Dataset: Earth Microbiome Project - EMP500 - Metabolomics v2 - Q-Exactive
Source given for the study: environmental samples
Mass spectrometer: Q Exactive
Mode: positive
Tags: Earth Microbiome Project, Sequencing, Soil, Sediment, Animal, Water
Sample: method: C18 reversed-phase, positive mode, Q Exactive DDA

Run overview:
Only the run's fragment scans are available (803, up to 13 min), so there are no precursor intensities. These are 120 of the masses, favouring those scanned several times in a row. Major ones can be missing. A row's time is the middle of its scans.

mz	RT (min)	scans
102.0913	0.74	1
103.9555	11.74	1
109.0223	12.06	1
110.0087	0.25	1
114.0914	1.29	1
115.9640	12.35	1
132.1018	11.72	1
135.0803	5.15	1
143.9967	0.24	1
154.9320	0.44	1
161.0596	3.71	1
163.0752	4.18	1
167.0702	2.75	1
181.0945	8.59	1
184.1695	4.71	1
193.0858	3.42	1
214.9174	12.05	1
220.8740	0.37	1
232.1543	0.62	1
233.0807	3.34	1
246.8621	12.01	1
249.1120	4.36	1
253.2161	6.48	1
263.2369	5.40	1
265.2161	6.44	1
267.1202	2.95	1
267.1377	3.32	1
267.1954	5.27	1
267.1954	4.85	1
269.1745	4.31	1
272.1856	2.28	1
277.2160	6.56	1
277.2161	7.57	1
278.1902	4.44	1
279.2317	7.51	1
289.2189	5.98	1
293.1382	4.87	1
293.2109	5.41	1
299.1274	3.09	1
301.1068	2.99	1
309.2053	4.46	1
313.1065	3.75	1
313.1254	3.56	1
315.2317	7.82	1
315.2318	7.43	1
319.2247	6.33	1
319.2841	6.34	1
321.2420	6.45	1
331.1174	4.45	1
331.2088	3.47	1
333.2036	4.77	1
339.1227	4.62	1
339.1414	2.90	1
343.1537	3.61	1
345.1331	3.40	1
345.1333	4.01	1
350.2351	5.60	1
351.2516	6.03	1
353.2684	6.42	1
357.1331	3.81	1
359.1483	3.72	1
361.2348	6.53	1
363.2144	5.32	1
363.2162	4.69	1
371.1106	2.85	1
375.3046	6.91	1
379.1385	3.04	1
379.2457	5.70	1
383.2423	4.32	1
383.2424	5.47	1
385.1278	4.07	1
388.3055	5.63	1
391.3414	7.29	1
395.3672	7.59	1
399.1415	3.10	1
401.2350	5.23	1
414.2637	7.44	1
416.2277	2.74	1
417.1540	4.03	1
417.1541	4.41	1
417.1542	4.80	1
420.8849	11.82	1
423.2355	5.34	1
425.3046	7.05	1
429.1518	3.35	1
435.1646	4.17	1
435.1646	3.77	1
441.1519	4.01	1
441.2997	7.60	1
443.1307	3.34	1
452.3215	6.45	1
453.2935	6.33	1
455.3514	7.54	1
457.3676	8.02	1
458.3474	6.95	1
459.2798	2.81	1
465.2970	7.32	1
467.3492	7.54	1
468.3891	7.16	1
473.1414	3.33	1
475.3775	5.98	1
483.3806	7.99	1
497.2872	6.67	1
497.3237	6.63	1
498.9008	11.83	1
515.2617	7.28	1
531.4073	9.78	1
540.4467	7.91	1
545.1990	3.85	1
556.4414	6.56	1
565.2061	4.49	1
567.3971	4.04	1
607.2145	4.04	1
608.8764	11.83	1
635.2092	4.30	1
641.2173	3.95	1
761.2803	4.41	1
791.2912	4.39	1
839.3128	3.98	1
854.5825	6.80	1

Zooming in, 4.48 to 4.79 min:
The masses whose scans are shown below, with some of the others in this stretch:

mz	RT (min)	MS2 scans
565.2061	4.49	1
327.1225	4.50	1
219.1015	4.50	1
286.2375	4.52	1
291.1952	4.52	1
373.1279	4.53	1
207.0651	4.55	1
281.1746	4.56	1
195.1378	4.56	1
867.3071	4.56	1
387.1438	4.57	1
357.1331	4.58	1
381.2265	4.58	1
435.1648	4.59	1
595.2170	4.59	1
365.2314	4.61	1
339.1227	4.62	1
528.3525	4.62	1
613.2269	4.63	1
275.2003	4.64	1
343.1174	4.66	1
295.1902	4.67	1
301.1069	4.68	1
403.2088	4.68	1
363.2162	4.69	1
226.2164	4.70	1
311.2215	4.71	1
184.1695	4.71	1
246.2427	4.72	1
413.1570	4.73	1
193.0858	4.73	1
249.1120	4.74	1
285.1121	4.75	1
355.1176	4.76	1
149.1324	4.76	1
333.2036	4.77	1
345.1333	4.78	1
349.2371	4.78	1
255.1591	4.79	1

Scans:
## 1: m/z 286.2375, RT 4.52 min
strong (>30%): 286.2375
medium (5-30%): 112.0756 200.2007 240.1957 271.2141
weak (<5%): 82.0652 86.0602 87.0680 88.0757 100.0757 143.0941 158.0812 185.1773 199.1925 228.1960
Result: Best ion formula, uncertain: C16H32NO3+. (p = 0.75).
Peak assignments:
- 82.0652: C5H8N+
- 86.0602: C4H8NO+
- 88.0757: C4H10NO+
- 100.0757: C5H10NO+
- 112.0756: C6H10NO+
- 158.0812: C7H12NO3+
- 200.2007: C12H26NO+ (C4H6O2 lost)
- 228.1960: C13H26NO2+ (C3H6O lost)
- 240.1957: C14H26NO2+ (C2H6O lost)
- 286.2375: C16H32NO3+ precursor

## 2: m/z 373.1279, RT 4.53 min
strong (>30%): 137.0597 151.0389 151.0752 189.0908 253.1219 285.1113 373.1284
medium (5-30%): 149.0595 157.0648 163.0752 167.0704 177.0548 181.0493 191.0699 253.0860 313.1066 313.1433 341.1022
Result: Best ion formula, uncertain: C20H21O7+. (p = 0.81).
Peak assignments:
- 137.0597: C8H9O2+
- 149.0595: C9H9O2+
- 151.0389: C8H7O3+
- 151.0752: C9H11O2+
- 157.0648: C11H9O+
- 163.0752: C10H11O2+
- 167.0704: C9H11O3+
- 177.0548: C10H9O3+
- 181.0493: C9H9O4+
- 189.0908: C12H13O2+
- 191.0699: C11H11O3+
- 253.0860: C16H13O3+
- 253.1219: C17H17O2+
- 285.1113: C17H17O4+ (C3H4O3 lost)
- 313.1066: C18H17O5+ (C2H4O2 lost)
- 341.1022: C19H17O6+ (CH4O lost)
- 373.1284: C20H21O7+ precursor

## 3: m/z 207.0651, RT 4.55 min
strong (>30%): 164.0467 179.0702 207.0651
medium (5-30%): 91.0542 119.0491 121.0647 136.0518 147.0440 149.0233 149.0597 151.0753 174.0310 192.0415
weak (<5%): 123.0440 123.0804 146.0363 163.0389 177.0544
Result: Likely formula C11H10O4 ([M+H]+, ion C11H11O4+). (p = 0.95).
Peak assignments:
- 91.0542: C7H7+
- 119.0491: C8H7O+ (C3H4O3 lost)
- 121.0647: C8H9O+ (C3H2O3 lost)
- 123.0440: C7H7O2+ (C4H4O2 lost)
- 123.0804: C8H11O+ (C3O3 lost)
- 136.0518: C8H8O2+•
- 147.0440: C9H7O2+ (C2H4O2 lost)
- 149.0233: C8H5O3+ (C3H6O lost)
- 149.0597: C9H9O2+ (C2H2O2 lost)
- 151.0753: C9H11O2+ (C2O2 lost)
- 163.0389: C9H7O3+ (C2H4O lost)
- 164.0467: C9H8O3+•
- 174.0310: C10H6O3+•
- 177.0544: C10H9O3+ (CH2O lost)
- 179.0702: C10H11O3+ (CO lost)
- 192.0415: C10H8O4+•
- 207.0651: C11H11O4+ precursor

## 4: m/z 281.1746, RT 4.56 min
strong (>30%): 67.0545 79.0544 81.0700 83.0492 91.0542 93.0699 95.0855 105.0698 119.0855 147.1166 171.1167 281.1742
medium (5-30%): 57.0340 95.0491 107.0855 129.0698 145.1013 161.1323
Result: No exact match. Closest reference: 1,5,9-trihydroxy-5,7,7-trimethyl-4,5a,6,8,8a,9-hexahydro-1H-azuleno[5,6-c]furan-3-one, CC1(C)CC2C(O)C3=C(CC(C)(O)C2C1)C(=O)OC3O ([M+H]+ 283.1540), shifted by -1.9793 (+CH2 -O). That gives C16H24O4 ([M+H]+). The formula is firmer than the structure.
Peak assignments:
- 57.0340: C3H5O+
- 67.0545: C5H7+
- 79.0544: C6H7+
- 81.0700: C6H9+
- 83.0492: C5H7O+
- 91.0542: C7H7+
- 93.0699: C7H9+
- 95.0491: C6H7O+
- 95.0855: C7H11+
- 105.0698: C8H9+
- 107.0855: C8H11+
- 119.0855: C9H11+
- 129.0698: C10H9+
- 145.1013: C11H13+
- 147.1166: C11H15+
- 161.1323: C12H17+
- 281.1742: C16H25O4+ precursor

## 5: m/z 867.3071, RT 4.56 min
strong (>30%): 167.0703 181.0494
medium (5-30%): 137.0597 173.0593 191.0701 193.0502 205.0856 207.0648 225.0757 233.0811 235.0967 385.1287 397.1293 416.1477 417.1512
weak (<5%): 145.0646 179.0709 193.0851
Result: Likely formula C44H50O18 ([M+H]+, ion C44H51O18+). (p = 0.82).
Ranked candidates for C44H50O18 [M+H]+:
- COc1cc(C(=O)C(CO)Oc2c(OC)cc(C3OCC4C(c5cc(OC)c(OC(CO)C(=O)c6cc(OC)c(O)c(OC)c6)c(OC)c5)OCC34)cc2OC)cc(OC)c1O (in silico) (0.13)
- other (0.87)
Peak assignments:
- 137.0597: C8H9O2+
- 145.0646: C10H9O+
- 167.0703: C9H11O3+
- 173.0593: C11H9O2+
- 179.0709: C10H11O3+
- 181.0494: C9H9O4+
- 191.0701: C11H11O3+
- 193.0502: C10H9O4+
- 193.0851: C11H13O3+
- 205.0856: C12H13O3+
- 207.0648: C11H11O4+
- 225.0757: C11H13O5+
- 233.0811: C13H13O4+
- 235.0967: C13H15O4+
- 385.1287: C21H21O7+

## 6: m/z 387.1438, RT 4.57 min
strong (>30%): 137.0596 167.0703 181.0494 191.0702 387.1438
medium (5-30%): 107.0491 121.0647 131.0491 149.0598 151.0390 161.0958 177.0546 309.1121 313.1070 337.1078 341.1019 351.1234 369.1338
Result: Composition C21H23O7+; not identified further. (p = 1.00).
Peak assignments:
- 107.0491: C7H7O+
- 121.0647: C8H9O+
- 131.0491: C9H7O+
- 137.0596: C8H9O2+
- 149.0598: C9H9O2+
- 151.0390: C8H7O3+
- 161.0958: C11H13O+
- 167.0703: C9H11O3+
- 177.0546: C10H9O3+
- 181.0494: C9H9O4+
- 191.0702: C11H11O3+
- 309.1121: C19H17O4+ (C2H6O3 lost)
- 313.1070: C18H17O5+ (C3H6O2 lost)
- 337.1078: C20H17O5+
- 341.1019: C19H17O6+ (C2H6O lost)
- 351.1234: C21H19O5+ (2 H2O lost)
- 369.1338: C21H21O6+ (H2O lost)
- 387.1438: C21H23O7+ precursor

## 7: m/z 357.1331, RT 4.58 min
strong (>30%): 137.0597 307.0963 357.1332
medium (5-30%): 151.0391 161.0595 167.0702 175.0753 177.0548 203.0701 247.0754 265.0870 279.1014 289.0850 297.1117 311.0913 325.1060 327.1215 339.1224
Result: Composition C20H21O6+; not identified further. (p = 0.98).
Peak assignments:
- 137.0597: C8H9O2+
- 151.0391: C8H7O3+
- 161.0595: C10H9O2+
- 167.0702: C9H11O3+
- 175.0753: C11H11O2+
- 177.0548: C10H9O3+
- 203.0701: C12H11O3+
- 247.0754: C17H11O2+
- 279.1014: C18H15O3+ (C2H6O3 lost)
- 289.0850: C19H13O3+
- 297.1117: C18H17O4+ (C2H4O2 lost)
- 307.0963: C19H15O4+
- 311.0913: C18H15O5+ (C2H6O lost)
- 325.1060: C19H17O5+ (CH4O lost)
- 339.1224: C20H19O5+ (H2O lost)
- 357.1332: C20H21O6+ precursor

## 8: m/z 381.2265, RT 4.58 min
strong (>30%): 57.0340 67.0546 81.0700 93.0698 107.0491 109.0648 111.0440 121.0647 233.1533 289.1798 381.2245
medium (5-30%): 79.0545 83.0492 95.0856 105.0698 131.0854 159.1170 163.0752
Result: Ranked ion formulas (unconfirmed): C21H33O6+, score 0.90. Under C21H33O6+: assigned ions: 289.1798 C18H25O3+, 233.1533 C15H21O2+, 163.0752 C10H11O2+, 159.1170 C12H15+, 131.0854 C10H11+, 121.0647 C8H9O+, 111.0440 C6H7O2+, 109.0648 C7H9O+, 107.0491 C7H7O+, 105.0698 C8H9+, 95.0856 C7H11+, 93.0698 C7H9+, 83.0492 C5H7O+, 81.0700 C6H9+, 79.0545 C6H7+, 67.0546 C5H7+, 57.0340 C3H5O+. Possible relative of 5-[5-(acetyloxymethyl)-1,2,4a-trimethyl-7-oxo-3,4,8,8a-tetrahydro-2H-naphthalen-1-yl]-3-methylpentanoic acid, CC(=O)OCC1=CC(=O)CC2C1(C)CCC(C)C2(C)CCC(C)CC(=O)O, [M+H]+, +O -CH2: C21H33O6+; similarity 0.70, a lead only.

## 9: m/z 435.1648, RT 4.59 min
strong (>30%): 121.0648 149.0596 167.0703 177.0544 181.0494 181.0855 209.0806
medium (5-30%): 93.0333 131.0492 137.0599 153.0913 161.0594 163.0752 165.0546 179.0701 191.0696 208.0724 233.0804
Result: Likely formula C22H26O9 ([M+H]+, ion C22H27O9+). (p = 0.78).
Peak assignments:
- 93.0333: C6H5O+
- 121.0648: C8H9O+
- 131.0492: C9H7O+
- 137.0599: C8H9O2+
- 149.0596: C9H9O2+
- 153.0913: C9H13O2+
- 161.0594: C10H9O2+
- 163.0752: C10H11O2+
- 165.0546: C9H9O3+
- 167.0703: C9H11O3+
- 177.0544: C10H9O3+
- 179.0701: C10H11O3+
- 181.0494: C9H9O4+
- 181.0855: C10H13O3+
- 191.0696: C11H11O3+
- 208.0724: C11H12O4+•
- 209.0806: C11H13O4+
- 233.0804: C13H13O4+

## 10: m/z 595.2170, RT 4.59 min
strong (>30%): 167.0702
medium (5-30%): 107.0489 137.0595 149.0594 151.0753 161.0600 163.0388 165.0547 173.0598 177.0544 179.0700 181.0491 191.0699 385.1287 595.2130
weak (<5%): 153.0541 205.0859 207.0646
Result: Composition C32H35O11+; not identified further. (p = 0.94).
Peak assignments:
- 107.0489: C7H7O+
- 137.0595: C8H9O2+
- 149.0594: C9H9O2+
- 151.0753: C9H11O2+
- 153.0541: C8H9O3+
- 161.0600: C10H9O2+
- 163.0388: C9H7O3+
- 165.0547: C9H9O3+
- 167.0702: C9H11O3+
- 173.0598: C11H9O2+
- 177.0544: C10H9O3+
- 179.0700: C10H11O3+
- 181.0491: C9H9O4+
- 191.0699: C11H11O3+
- 205.0859: C12H13O3+
- 207.0646: C11H11O4+
- 385.1287: C21H21O7+
- 595.2130: C32H35O11+ precursor

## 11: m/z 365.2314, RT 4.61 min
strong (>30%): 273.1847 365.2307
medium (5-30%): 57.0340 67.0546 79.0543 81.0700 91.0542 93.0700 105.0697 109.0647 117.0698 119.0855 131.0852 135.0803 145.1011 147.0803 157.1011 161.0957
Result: Composition C21H33O5+; not identified further. (p = 1.00).
Peak assignments:
- 57.0340: C3H5O+
- 67.0546: C5H7+
- 79.0543: C6H7+
- 81.0700: C6H9+
- 91.0542: C7H7+
- 93.0700: C7H9+
- 105.0697: C8H9+
- 109.0647: C7H9O+
- 117.0698: C9H9+
- 119.0855: C9H11+
- 131.0852: C10H11+
- 135.0803: C9H11O+
- 145.1011: C11H13+
- 147.0803: C10H11O+
- 157.1011: C12H13+
- 161.0957: C11H13O+
- 273.1847: C18H25O2+ (C3H8O3 lost)
- 365.2307: C21H33O5+ precursor

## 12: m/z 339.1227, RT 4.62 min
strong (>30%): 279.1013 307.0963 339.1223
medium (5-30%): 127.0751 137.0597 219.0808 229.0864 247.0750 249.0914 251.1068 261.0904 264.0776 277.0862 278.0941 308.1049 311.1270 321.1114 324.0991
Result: Composition C20H19O5+; not identified further. (p = 1.00).
Peak assignments:
- 127.0751: C7H11O2+
- 137.0597: C8H9O2+
- 219.0808: C16H11O+
- 229.0864: C14H13O3+
- 247.0750: C17H11O2+ (C3H8O3 lost)
- 249.0914: C17H13O2+ (C3H6O3 lost)
- 251.1068: C17H15O2+ (C3H4O3 lost)
- 261.0904: C18H13O2+ (C2H6O3 lost)
- 264.0776: C17H12O3+•
- 277.0862: C18H13O3+ (C2H6O2 lost)
- 279.1013: C18H15O3+ (C2H4O2 lost)
- 307.0963: C19H15O4+ (CH4O lost)
- 308.1049: C19H16O4+•
- 311.1270: C19H19O4+ (CO lost)
- 321.1114: C20H17O4+ (H2O lost)
- 324.0991: C19H16O5+•
- 339.1223: C20H19O5+ precursor

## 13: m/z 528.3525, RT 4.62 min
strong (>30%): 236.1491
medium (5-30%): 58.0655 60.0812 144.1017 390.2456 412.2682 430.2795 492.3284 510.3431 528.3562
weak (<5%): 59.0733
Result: Likely formula C28H49NO8 ([M+H]+, ion C28H50NO8+). (p = 0.78).
Peak assignments:
- 58.0655: C3H8N+
- 60.0812: C3H10N+
- 144.1017: C7H14NO2+
- 236.1491: C10H22NO5+
- 412.2682: C22H38NO6+
- 430.2795: C22H40NO7+ (C6H10O lost)
- 510.3431: C28H48NO7+ (H2O lost)
- 528.3562: C28H50NO8+ precursor

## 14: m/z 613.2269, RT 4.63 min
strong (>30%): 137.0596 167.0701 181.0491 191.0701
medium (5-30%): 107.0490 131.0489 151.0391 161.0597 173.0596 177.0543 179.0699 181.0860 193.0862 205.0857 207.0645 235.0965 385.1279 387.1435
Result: Level 3: related to the [M+H]+ ion of HDPP-syringaresinol, COc1cc(C(=O)C(CO)Oc2c(OC)cc(C3OCC4C(c5cc(OC)c(O)c(OC)c5)OCC34)cc2OC)cc(OC)c1O, with -CH2O (-30.0106 Da). Formula C32H36O12, [M+H]+. The scaffold is a hypothesis.
Peak assignments:
- 107.0490: C7H7O+
- 131.0489: C9H7O+
- 137.0596: C8H9O2+
- 151.0391: C8H7O3+
- 161.0597: C10H9O2+
- 167.0701: C9H11O3+
- 173.0596: C11H9O2+
- 177.0543: C10H9O3+
- 179.0699: C10H11O3+
- 181.0491: C9H9O4+
- 191.0701: C11H11O3+
- 193.0862: C11H13O3+
- 205.0857: C12H13O3+
- 207.0645: C11H11O4+
- 235.0965: C13H15O4+
- 385.1279: C21H21O7+
- 387.1435: C21H23O7+

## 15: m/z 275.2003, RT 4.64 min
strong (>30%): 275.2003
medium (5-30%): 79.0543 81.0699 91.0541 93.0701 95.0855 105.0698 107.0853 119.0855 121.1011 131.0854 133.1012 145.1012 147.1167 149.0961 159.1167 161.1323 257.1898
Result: FA 18:4;O, C18H28O3, [M+H-H2O]+ (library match). Only the carbons, unsaturation and extra oxygens of the chain are known. Belongs to fatty acid.
Peak assignments:
- 79.0543: C6H7+
- 81.0699: C6H9+
- 91.0541: C7H7+
- 93.0701: C7H9+
- 95.0855: C7H11+
- 105.0698: C8H9+
- 107.0853: C8H11+
- 119.0855: C9H11+
- 121.1011: C9H13+
- 131.0854: C10H11+
- 133.1012: C10H13+
- 145.1012: C11H13+
- 147.1167: C11H15+
- 149.0961: C10H13O+
- 159.1167: C12H15+
- 161.1323: C12H17+
- 257.1898: C18H25O+ (H2O lost)
- 275.2003: C18H27O2+ precursor

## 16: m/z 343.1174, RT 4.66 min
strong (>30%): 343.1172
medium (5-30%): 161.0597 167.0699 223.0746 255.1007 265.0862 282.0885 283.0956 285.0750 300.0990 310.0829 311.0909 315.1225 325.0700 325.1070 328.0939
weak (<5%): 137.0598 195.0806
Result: Composition C19H19O6+; not identified further. (p = 0.99).
Peak assignments:
- 137.0598: C8H9O2+
- 161.0597: C10H9O2+
- 167.0699: C9H11O3+
- 195.0806: C14H11O+
- 223.0746: C15H11O2+
- 255.1007: C16H15O3+ (C3H4O3 lost)
- 265.0862: C17H13O3+ (C2H6O3 lost)
- 282.0885: C17H14O4+•
- 283.0956: C17H15O4+ (C2H4O2 lost)
- 285.0750: C16H13O5+ (C3H6O lost)
- 300.0990: C17H16O5+•
- 310.0829: C18H14O5+•
- 311.0909: C18H15O5+ (CH4O lost)
- 315.1225: C18H19O5+ (CO lost)
- 325.1070: C19H17O5+ (H2O lost)
- 328.0939: C18H16O6+•
- 343.1172: C19H19O6+ precursor

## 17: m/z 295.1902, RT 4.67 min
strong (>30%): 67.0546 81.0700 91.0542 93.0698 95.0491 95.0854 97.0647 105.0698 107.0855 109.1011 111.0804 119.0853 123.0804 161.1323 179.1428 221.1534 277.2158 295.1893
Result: Composition C17H27O4+; not identified further. This scan alone may not settle the call. (p = 0.98).
Peak assignments:
- 67.0546: C5H7+
- 81.0700: C6H9+
- 91.0542: C7H7+
- 93.0698: C7H9+
- 95.0491: C6H7O+
- 95.0854: C7H11+
- 97.0647: C6H9O+
- 105.0698: C8H9+
- 107.0855: C8H11+
- 109.1011: C8H13+
- 111.0804: C7H11O+
- 119.0853: C9H11+
- 123.0804: C8H11O+
- 161.1323: C12H17+
- 179.1428: C12H19O+
- 221.1534: C14H21O2+ (C3H6O2 lost)
- 295.1893: C17H27O4+ precursor

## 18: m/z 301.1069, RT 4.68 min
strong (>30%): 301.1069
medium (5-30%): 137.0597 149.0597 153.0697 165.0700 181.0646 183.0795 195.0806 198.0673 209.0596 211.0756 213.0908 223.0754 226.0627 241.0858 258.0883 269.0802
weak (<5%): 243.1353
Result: [M+H]+ of C17H16O5; a weak lead is COc1cc(C=Cc2cc(C=O)c(O)c(OC)c2)ccc1O or something close to it. (p = 0.51).
Ranked candidates for C17H16O5 [M+H]+:
- COc1cc(C=Cc2cc(C=O)c(O)c(OC)c2)ccc1O (0.30)
- 2,3-bis(4-hydroxy-3-methoxyphenyl)prop-2-enal, COc1cc(C=C(C=O)c2ccc(O)c(OC)c2)ccc1O (0.18)
- COc1cc(C=Cc2cc(C=O)cc(OC)c2O)ccc1O (in silico) (0.03)
- other (0.49)
Peak assignments:
- 137.0597: C8H9O2+
- 149.0597: C9H9O2+
- 153.0697: C12H9+
- 165.0700: C13H9+
- 181.0646: C13H9O+
- 183.0795: C13H11O+
- 195.0806: C14H11O+
- 198.0673: C13H10O2+•
- 209.0596: C14H9O2+ (C3H8O3 lost)
- 211.0756: C14H11O2+ (C3H6O3 lost)
- 213.0908: C14H13O2+ (C3H4O3 lost)
- 223.0754: C15H11O2+ (C2H6O3 lost)
- 226.0627: C14H10O3+•
- 241.0858: C15H13O3+ (C2H4O2 lost)
- 258.0883: C15H14O4+•
- 269.0802: C16H13O4+ (CH4O lost)
- 301.1069: C17H17O5+ precursor

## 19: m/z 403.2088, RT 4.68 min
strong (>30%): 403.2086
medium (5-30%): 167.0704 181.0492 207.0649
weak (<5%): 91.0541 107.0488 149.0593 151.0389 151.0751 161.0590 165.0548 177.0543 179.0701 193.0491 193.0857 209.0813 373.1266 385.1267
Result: Best ion formula, uncertain: C21H32NaO6+. Another ion of the same compound would help confirm this. (p = 0.71).
Peak assignments:
- 91.0541: C7H7+
- 107.0488: C7H7O+
- 149.0593: C9H9O2+
- 151.0389: C8H7O3+
- 151.0751: C9H11O2+
- 161.0590: C10H9O2+
- 165.0548: C9H9O3+
- 167.0704: C9H11O3+
- 177.0543: C10H9O3+
- 179.0701: C10H11O3+
- 181.0492: C9H9O4+
- 193.0491: C10H9O4+
- 193.0857: C11H13O3+
- 207.0649: C11H11O4+
- 209.0813: C11H13O4+
- 403.2086: C21H32NaO6+ precursor

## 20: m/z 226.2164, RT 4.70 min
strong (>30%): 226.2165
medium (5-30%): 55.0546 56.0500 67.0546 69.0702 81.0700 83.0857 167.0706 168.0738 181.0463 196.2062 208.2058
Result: Composition C14H28NO+; not identified further. (p = 0.97).
Peak assignments:
- 55.0546: C4H7+
- 56.0500: C3H6N+
- 67.0546: C5H7+
- 69.0702: C5H9+
- 81.0700: C6H9+
- 83.0857: C6H11+
- 196.2062: C13H26N+ (CH2O lost)
- 208.2058: C14H26N+ (H2O lost)
- 226.2165: C14H28NO+ precursor

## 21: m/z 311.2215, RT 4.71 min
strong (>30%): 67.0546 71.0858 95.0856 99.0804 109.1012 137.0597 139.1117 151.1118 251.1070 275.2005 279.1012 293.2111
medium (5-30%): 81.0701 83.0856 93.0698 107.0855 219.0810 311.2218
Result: Composition C18H31O4+; not identified further. (p = 1.00).
Peak assignments:
- 67.0546: C5H7+
- 71.0858: C5H11+
- 81.0701: C6H9+
- 83.0856: C6H11+
- 93.0698: C7H9+
- 95.0856: C7H11+
- 99.0804: C6H11O+
- 107.0855: C8H11+
- 109.1012: C8H13+
- 137.0597: C8H9O2+
- 139.1117: C9H15O+
- 151.1118: C10H15O+
- 275.2005: C18H27O2+ (2 H2O lost)
- 293.2111: C18H29O3+ (H2O lost)
- 311.2218: C18H31O4+ precursor

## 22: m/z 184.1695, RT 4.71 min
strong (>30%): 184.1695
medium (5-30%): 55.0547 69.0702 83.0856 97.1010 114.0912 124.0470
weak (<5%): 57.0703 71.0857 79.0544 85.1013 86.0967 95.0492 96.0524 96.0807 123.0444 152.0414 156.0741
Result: Likely formula C11H21NO ([M+H]+, ion C11H22NO+). (p = 0.89).
Peak assignments:
- 55.0547: C4H7+
- 57.0703: C4H9+
- 69.0702: C5H9+
- 71.0857: C5H11+
- 79.0544: C6H7+
- 83.0856: C6H11+
- 85.1013: C6H13+ (C5H9NO lost)
- 86.0967: C5H12N+ (C6H10O lost)
- 95.0492: C6H7O+
- 96.0807: C6H10N+ (C5H12O lost)
- 97.1010: C7H13+ (C4H9NO lost)
- 114.0912: C6H12NO+ (C5H10 lost)
- 184.1695: C11H22NO+ precursor

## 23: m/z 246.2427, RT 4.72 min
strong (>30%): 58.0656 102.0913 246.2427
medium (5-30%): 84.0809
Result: Composition C14H32NO2+; not identified further. (p = 1.00).
Ranked candidates for C14H28O2 [M+NH4]+:
- Myristic acid, CCCCCCCCCCCCCC(=O)O (0.27)
- other (0.73)
Peak assignments:
- 58.0656: C3H8N+
- 84.0809: C5H10N+
- 102.0913: C5H12NO+
- 246.2427: C14H32NO2+ precursor

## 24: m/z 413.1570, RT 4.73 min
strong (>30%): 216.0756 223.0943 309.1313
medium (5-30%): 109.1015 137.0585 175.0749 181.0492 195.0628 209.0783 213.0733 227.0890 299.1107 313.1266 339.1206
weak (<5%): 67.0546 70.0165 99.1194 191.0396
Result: Best ion formula, uncertain: C21H26NaO7+. (p = 0.64).
Ranked candidates for C21H26O7 [M+Na]+:
- C=CCc1cc(OC)c(OC(CO)C(O)c2ccc(O)c(OC)c2)c(OC)c1 (in silico) (0.11)
- C=CCc1cc(OC)c(OC(C)C(O)c2cc(O)c(O)c(OC)c2)c(OC)c1 (in silico) (0.03)
- other (0.86)
Peak assignments:
- 67.0546: C5H7+
- 109.1015: C8H13+
- 175.0749: C11H11O2+
- 181.0492: C9H9O4+
- 195.0628: C8H12NaO4+
- 209.0783: C9H14NaO4+
- 213.0733: C8H14NaO5+
- 216.0756: C11H13NaO3+•
- 223.0943: C10H16NaO4+
- 227.0890: C9H16NaO5+
- 299.1107: C12H20NaO7+
- 309.1313: C14H22NaO6+
- 313.1266: C13H22NaO7+
- 339.1206: C18H20NaO5+ (C3H6O2 lost)

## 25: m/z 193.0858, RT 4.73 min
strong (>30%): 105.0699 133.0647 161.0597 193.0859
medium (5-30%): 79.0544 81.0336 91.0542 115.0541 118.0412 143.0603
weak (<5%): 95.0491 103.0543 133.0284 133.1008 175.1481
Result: Composition C11H13O3+; not identified further. (p = 1.00).
Peak assignments:
- 79.0544: C6H7+
- 81.0336: C5H5O+
- 91.0542: C7H7+
- 95.0491: C6H7O+ (C5H6O2 lost)
- 103.0543: C8H7+ (C3H6O3 lost)
- 105.0699: C8H9+ (C3H4O3 lost)
- 115.0541: C9H7+ (C2H6O3 lost)
- 133.0284: C8H5O2+ (C3H8O lost)
- 133.0647: C9H9O+ (C2H4O2 lost)
- 161.0597: C10H9O2+ (CH4O lost)
- 193.0859: C11H13O3+ precursor

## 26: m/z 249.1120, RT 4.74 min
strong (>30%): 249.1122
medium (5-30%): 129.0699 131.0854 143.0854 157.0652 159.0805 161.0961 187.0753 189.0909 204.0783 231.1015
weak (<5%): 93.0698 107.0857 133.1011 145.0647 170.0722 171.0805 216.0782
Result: Composition C14H17O4+; not identified further. (p = 1.00).
Peak assignments:
- 93.0698: C7H9+
- 107.0857: C8H11+
- 129.0699: C10H9+
- 131.0854: C10H11+
- 133.1011: C10H13+
- 143.0854: C11H11+
- 145.0647: C10H9O+
- 157.0652: C11H9O+ (C3H8O3 lost)
- 159.0805: C11H11O+ (C3H6O3 lost)
- 161.0961: C11H13O+ (C3H4O3 lost)
- 170.0722: C12H10O+•
- 171.0805: C12H11O+ (C2H6O3 lost)
- 187.0753: C12H11O2+ (C2H6O2 lost)
- 189.0909: C12H13O2+ (C2H4O2 lost)
- 204.0783: C12H12O3+•
- 216.0782: C13H12O3+•
- 231.1015: C14H15O3+ (H2O lost)
- 249.1122: C14H17O4+ precursor

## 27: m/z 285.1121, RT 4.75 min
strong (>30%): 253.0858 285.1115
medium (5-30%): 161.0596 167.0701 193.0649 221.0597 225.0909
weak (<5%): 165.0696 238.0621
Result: Composition C17H17O4+; not identified further. (p = 1.00).
Peak assignments:
- 161.0596: C10H9O2+
- 165.0696: C13H9+
- 167.0701: C9H11O3+
- 193.0649: C14H9O+ (C3H8O3 lost)
- 221.0597: C15H9O2+
- 225.0909: C15H13O2+ (C2H4O2 lost)
- 253.0858: C16H13O3+ (CH4O lost)
- 285.1115: C17H17O4+ precursor

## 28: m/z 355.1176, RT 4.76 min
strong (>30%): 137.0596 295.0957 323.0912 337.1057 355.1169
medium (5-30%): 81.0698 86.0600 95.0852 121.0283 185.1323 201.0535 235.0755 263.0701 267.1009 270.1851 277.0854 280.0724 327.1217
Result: Likely formula C20H18O6 ([M+H]+, ion C20H19O6+). (p = 0.73).
Ranked candidates for C20H18O6 [M+H]+:
- 3-Hydroxyterphenyllin, COc1cc(-c2ccc(O)cc2)c(OC)c(O)c1-c1ccc(O)c(O)c1 (0.12)
- COC1=C(c2ccc(O)cc2)C2(CO2)C(OC)(c2ccc(O)cc2)C1=O (0.11)
- other (0.77)
Peak assignments:
- 81.0698: C6H9+
- 95.0852: C7H11+
- 121.0283: C7H5O2+
- 137.0596: C8H9O2+
- 235.0755: C16H11O2+
- 263.0701: C17H11O3+ (C3H8O3 lost)
- 267.1009: C17H15O3+ (C3H4O3 lost)
- 277.0854: C18H13O3+ (C2H6O3 lost)
- 280.0724: C17H12O4+•
- 295.0957: C18H15O4+ (C2H4O2 lost)
- 323.0912: C19H15O5+ (CH4O lost)
- 327.1217: C19H19O5+ (CO lost)
- 355.1169: C20H19O6+ precursor

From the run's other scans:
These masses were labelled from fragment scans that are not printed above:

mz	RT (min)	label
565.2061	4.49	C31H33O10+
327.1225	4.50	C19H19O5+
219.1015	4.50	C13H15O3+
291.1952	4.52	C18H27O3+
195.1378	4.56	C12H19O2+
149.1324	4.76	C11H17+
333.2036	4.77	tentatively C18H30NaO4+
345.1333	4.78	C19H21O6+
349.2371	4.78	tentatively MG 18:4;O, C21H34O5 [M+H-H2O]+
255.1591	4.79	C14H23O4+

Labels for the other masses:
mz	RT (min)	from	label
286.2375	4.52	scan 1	tentatively C16H32NO3+
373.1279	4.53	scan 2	tentatively C20H21O7+
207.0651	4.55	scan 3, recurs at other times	probably C11H10O4 [M+H]+ (perhaps background, or a peak's tail)
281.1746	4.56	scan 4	probably C16H24O4 [M+H]+
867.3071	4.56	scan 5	probably C44H50O18 [M+H]+
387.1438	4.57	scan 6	C21H23O7+
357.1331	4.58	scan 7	C20H21O6+
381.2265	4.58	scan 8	not assigned
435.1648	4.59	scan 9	probably C22H26O9 [M+H]+
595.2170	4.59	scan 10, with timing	probably [M+H-H2O]+ of the molecule that gives 613.2269 (C32H36O12)
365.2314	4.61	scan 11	C21H33O5+
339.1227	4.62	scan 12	C20H19O5+
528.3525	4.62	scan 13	probably C28H49NO8 [M+H]+
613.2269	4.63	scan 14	probably C32H36O12 [M+H]+
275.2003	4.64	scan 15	putatively FA 18:4;O, C18H28O3 [M+H-H2O]+
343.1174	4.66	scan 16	C19H19O6+
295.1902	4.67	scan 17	probably C17H27O4+
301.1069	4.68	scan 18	tentatively COc1cc(C=Cc2cc(C=O)c(O)c(OC)c2)ccc1O or an isomer, C17H16O5 [M+H]+
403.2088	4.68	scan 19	tentatively C21H32NaO6+
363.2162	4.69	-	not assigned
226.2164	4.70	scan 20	C14H28NO+
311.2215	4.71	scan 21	C18H31O4+
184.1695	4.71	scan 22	probably C11H21NO [M+H]+
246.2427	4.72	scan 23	C14H32NO2+
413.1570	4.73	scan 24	tentatively C21H26NaO7+
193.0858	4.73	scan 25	C11H13O3+
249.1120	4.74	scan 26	C14H17O4+
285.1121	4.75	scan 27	C17H17O4+
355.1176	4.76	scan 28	probably C20H18O6 [M+H]+

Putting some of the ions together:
- At 4.63 min, 2 masses probably come from one molecule, C32H36O12: 613.2269 [M+H]+ and 595.2170 [M+H-H2O]+.